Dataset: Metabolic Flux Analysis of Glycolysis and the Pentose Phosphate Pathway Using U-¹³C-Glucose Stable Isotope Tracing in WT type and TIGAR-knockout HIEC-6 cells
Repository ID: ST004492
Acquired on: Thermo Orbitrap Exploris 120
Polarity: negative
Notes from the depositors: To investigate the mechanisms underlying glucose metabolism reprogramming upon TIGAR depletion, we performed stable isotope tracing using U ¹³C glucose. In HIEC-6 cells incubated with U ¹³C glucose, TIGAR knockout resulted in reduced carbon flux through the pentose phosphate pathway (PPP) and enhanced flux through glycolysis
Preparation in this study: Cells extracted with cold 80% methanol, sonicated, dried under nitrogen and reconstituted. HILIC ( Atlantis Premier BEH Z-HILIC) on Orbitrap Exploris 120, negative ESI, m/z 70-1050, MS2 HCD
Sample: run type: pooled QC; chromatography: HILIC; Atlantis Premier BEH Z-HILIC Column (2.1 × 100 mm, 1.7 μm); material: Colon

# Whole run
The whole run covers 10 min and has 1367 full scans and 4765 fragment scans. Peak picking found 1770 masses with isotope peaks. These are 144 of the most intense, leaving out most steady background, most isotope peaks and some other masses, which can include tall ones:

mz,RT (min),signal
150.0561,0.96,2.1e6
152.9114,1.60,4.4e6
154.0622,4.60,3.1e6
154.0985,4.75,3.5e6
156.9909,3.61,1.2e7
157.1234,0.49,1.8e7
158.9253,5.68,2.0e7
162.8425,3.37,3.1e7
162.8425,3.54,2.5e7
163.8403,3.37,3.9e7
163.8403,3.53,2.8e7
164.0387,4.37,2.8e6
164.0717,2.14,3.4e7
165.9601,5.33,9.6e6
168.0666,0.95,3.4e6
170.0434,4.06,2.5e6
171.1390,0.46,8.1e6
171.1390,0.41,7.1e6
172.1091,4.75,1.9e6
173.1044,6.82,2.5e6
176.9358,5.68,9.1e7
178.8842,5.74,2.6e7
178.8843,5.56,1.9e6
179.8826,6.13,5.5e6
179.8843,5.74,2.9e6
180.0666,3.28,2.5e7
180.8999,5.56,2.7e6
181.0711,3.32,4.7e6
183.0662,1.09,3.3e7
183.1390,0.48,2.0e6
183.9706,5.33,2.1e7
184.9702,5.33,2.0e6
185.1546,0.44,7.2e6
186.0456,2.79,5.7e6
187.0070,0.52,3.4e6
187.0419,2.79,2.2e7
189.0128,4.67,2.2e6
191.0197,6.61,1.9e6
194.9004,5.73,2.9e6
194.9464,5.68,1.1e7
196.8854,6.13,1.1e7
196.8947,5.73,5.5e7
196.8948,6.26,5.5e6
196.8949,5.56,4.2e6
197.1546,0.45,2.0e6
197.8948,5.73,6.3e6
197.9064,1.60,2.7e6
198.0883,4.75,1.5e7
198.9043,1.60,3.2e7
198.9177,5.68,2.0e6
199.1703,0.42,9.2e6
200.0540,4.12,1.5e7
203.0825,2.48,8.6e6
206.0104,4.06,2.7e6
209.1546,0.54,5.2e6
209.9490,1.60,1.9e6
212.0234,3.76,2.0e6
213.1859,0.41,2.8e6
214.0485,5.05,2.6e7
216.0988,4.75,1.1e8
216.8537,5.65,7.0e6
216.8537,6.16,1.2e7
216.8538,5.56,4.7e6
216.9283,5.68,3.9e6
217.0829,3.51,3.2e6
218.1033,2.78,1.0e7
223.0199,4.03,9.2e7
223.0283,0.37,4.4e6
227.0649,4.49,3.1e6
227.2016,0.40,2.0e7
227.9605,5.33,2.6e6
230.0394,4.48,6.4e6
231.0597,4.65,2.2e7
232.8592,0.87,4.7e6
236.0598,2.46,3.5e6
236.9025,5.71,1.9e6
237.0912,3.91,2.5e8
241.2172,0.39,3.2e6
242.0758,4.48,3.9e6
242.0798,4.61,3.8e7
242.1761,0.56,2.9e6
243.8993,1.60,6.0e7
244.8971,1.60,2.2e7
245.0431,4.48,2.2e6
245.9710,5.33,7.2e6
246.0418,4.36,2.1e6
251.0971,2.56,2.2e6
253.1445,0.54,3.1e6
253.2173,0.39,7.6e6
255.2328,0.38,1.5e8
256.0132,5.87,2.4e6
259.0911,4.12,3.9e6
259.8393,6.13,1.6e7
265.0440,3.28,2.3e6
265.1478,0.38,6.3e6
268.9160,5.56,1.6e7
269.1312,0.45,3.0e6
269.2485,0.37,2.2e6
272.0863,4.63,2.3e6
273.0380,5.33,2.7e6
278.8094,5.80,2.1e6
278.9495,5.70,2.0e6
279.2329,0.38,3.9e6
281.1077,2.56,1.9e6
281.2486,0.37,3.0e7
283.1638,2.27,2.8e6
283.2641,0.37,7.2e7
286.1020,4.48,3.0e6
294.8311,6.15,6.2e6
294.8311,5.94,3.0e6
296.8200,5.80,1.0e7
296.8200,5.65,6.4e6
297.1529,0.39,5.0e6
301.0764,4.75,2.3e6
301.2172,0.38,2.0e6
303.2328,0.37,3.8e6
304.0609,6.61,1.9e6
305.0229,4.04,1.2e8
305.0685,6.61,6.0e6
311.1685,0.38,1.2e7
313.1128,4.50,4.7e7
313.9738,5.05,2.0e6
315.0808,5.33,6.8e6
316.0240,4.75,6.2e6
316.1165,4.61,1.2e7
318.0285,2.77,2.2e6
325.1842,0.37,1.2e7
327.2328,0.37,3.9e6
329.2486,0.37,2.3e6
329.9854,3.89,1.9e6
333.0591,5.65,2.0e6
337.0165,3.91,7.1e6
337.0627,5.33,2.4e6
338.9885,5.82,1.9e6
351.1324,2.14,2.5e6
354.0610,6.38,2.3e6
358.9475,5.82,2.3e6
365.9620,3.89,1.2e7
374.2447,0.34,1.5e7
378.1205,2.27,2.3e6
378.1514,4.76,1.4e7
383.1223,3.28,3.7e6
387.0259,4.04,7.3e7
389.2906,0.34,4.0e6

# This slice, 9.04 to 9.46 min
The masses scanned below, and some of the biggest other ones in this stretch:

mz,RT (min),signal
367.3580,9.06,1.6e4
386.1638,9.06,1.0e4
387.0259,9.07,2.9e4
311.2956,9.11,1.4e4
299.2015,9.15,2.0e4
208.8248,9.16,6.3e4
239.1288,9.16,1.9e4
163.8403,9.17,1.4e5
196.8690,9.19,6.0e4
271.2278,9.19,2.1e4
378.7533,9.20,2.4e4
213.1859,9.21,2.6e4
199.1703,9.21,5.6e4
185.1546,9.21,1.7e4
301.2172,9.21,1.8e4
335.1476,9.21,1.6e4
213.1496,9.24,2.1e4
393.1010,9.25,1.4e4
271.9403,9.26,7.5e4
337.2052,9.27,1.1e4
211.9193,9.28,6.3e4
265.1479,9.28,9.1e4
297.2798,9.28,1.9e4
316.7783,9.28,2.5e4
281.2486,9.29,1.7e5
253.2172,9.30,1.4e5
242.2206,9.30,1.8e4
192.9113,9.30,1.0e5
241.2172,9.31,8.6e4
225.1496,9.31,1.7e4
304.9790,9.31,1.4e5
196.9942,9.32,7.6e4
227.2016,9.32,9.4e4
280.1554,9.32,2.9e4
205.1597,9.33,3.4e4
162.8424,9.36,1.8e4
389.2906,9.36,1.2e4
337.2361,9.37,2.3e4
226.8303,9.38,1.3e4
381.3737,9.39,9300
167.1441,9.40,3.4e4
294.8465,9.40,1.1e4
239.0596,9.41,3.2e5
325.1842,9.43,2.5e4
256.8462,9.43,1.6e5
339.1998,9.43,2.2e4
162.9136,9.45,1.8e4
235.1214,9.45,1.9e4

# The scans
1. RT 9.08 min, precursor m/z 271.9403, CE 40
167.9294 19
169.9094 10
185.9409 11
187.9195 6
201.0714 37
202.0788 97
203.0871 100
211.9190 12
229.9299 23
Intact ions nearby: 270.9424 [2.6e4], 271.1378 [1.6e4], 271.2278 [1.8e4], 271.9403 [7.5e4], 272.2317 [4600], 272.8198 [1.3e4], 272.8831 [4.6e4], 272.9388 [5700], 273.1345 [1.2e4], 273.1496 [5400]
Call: Precursor loses C2H2O to 229.9299, C2H4O2 to 211.9190, C3H2O3 to 185.9409. Formula: undetermined. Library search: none.

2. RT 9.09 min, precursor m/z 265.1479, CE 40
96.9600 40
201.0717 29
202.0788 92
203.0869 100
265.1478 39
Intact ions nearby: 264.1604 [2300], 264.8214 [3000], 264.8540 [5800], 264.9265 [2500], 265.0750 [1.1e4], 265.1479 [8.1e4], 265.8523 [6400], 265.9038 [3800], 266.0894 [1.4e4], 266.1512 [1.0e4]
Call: The ion is C12H25O4S-. Much of the strong signal is not assigned to this ion.

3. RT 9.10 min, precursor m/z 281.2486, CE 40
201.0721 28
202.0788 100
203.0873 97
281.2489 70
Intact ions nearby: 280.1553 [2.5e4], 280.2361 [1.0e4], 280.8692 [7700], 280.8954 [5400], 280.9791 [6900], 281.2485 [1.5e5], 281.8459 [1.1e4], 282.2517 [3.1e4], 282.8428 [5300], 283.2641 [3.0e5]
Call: The ion is C18H33O2-. Much of the strong signal is not assigned to this ion.

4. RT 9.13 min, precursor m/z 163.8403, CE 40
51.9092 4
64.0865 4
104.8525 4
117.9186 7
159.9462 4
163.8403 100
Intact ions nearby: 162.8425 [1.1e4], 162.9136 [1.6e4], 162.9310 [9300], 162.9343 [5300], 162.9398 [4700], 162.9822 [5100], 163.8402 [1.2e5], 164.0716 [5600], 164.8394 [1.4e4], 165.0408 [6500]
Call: Reads as inorganic or metal-containing ion.

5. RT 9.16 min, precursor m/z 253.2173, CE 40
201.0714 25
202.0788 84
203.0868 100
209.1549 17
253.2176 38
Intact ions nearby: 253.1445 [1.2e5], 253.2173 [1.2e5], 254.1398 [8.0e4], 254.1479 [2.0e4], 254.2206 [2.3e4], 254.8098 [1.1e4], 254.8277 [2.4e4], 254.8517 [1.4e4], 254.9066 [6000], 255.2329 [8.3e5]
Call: C16H29O2-; most likely C16H30O2 as [M-H]-. No structure assigned. Much of the strong signal is not assigned to this ion. The spectrum may be mixed.

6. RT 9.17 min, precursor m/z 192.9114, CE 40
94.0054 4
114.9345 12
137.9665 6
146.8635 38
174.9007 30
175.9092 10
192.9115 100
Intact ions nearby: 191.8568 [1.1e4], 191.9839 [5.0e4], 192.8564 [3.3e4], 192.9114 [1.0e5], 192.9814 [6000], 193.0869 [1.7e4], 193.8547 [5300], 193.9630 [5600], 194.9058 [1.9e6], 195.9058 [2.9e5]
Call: Reads as inorganic or metal-containing ion.

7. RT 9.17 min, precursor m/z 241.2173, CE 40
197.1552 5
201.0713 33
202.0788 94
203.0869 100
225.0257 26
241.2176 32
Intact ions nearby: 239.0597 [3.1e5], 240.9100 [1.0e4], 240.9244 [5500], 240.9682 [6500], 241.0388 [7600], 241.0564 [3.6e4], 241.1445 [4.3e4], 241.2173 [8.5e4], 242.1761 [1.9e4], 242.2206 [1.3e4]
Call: The ion is C15H29O2-. Much of the strong signal is not assigned to this ion. The spectrum may be mixed.

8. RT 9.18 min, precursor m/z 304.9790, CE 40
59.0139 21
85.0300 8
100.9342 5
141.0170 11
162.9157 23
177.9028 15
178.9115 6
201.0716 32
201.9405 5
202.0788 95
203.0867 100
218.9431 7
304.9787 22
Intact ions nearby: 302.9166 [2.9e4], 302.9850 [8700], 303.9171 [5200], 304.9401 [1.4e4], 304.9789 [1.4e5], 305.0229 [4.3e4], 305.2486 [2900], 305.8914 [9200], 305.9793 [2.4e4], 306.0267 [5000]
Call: Formula: undetermined. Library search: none.

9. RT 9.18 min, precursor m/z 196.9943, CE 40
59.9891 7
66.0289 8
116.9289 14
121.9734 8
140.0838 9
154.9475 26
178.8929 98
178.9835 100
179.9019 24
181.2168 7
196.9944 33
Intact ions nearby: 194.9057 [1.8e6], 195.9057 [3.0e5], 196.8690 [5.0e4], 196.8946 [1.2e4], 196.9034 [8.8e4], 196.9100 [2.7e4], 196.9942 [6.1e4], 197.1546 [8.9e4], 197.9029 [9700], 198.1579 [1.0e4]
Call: Reads as inorganic or metal-containing ion. The spectrum may be mixed.

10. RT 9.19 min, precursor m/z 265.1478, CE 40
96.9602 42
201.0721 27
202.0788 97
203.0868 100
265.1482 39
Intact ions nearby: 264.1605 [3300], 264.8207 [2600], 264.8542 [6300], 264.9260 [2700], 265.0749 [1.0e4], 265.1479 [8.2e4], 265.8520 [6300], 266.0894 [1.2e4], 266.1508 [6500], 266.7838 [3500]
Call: The ion is C12H25O4S-. Much of the strong signal is not assigned to this ion.

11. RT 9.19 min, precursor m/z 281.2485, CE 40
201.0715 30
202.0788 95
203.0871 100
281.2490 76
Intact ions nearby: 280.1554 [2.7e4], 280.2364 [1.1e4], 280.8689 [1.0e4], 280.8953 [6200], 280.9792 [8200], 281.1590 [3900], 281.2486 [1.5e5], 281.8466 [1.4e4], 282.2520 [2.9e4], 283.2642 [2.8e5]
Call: The ion is C18H33O2-. Much of the strong signal is not assigned to this ion.

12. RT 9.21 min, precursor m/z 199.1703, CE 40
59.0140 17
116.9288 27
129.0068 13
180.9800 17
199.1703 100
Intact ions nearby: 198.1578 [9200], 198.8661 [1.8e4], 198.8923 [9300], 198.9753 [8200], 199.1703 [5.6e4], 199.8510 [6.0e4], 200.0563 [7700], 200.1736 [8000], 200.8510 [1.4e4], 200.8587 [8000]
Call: C12H23O2-; most likely C12H24O2 as [M-H]-. No structure assigned. The spectrum may be mixed.

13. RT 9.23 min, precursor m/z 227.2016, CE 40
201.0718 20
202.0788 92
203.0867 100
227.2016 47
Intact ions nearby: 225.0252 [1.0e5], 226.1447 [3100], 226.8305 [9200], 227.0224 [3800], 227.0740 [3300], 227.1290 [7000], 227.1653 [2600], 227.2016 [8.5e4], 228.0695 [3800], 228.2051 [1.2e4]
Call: The ion is C14H27O2-. Much of the strong signal is not assigned to this ion.

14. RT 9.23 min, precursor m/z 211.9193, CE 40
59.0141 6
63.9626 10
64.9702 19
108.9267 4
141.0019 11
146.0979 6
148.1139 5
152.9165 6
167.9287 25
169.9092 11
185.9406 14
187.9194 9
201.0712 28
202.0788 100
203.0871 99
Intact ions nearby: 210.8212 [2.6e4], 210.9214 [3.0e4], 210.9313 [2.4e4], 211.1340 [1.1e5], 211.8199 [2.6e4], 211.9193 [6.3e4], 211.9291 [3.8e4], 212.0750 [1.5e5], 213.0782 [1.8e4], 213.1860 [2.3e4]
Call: Reads as inorganic or metal-containing ion. The spectrum may be mixed.

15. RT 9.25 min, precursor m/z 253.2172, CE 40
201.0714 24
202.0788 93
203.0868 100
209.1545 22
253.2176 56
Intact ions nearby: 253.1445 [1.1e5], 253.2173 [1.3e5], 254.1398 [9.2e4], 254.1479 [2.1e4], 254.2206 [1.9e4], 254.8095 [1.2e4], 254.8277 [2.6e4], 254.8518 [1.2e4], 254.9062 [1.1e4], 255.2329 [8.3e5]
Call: C16H29O2-; most likely C16H30O2 as [M-H]-. No structure assigned. Much of the strong signal is not assigned to this ion.

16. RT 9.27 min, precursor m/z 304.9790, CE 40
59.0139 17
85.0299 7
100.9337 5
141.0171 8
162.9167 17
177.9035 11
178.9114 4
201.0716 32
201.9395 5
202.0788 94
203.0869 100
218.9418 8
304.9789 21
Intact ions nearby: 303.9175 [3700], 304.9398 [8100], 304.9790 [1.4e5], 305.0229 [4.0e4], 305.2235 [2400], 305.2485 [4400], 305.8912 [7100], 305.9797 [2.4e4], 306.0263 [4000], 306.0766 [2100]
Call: Formula: undetermined. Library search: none.

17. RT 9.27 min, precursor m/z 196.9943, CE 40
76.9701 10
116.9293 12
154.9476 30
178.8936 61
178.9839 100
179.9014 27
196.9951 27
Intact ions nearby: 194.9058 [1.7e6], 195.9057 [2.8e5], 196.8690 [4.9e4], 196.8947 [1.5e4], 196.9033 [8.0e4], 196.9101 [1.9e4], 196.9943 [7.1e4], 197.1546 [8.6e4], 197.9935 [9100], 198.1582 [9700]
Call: Reads as inorganic or metal-containing ion. The spectrum may be mixed.

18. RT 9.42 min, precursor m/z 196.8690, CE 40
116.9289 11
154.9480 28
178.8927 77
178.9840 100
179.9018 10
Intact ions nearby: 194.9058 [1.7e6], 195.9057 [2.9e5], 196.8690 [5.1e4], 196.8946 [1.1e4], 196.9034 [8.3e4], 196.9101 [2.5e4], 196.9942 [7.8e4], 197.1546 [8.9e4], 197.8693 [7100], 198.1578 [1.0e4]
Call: Reads as inorganic or metal-containing ion. The spectrum may be mixed.

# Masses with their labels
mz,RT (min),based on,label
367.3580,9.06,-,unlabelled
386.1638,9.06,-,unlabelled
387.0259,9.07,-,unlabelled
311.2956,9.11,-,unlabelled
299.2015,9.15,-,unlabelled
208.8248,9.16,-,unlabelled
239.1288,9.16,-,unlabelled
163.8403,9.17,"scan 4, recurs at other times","probably an inorganic or metal-containing ion (perhaps background, or a peak's tail)"
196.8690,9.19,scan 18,probably an inorganic or metal-containing ion
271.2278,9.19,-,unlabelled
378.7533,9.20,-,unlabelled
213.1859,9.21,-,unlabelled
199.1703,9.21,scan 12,probably C12H24O2 [M-H]- (the spectrum may be mixed)
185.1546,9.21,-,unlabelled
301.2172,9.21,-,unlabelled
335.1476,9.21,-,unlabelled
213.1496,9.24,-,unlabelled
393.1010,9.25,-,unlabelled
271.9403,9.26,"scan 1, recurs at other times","unlabelled (perhaps background, or a peak's tail)"
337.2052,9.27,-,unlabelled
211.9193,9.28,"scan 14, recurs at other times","probably an inorganic or metal-containing ion (perhaps background, or a peak's tail)"
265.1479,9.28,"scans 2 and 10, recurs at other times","probably C12H25O4S- (the spectrum may be mixed) (perhaps background, or a peak's tail)"
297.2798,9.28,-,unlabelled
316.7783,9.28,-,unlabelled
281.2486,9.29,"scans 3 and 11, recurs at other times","probably C18H33O2- (the spectrum may be mixed) (perhaps background, or a peak's tail)"
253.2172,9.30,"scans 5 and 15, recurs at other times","probably C16H30O2 [M-H]- (the spectrum may be mixed) (perhaps background, or a peak's tail)"
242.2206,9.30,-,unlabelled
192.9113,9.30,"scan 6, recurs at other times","probably an inorganic or metal-containing ion (perhaps background, or a peak's tail)"
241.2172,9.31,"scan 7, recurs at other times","probably C15H29O2- (the spectrum may be mixed) (perhaps background, or a peak's tail)"
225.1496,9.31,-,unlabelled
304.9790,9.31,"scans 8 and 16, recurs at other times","unlabelled (perhaps background, or a peak's tail)"
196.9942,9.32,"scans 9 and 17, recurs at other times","probably an inorganic or metal-containing ion (perhaps background, or a peak's tail)"
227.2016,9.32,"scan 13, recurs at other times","probably C14H27O2- (the spectrum may be mixed) (perhaps background, or a peak's tail)"
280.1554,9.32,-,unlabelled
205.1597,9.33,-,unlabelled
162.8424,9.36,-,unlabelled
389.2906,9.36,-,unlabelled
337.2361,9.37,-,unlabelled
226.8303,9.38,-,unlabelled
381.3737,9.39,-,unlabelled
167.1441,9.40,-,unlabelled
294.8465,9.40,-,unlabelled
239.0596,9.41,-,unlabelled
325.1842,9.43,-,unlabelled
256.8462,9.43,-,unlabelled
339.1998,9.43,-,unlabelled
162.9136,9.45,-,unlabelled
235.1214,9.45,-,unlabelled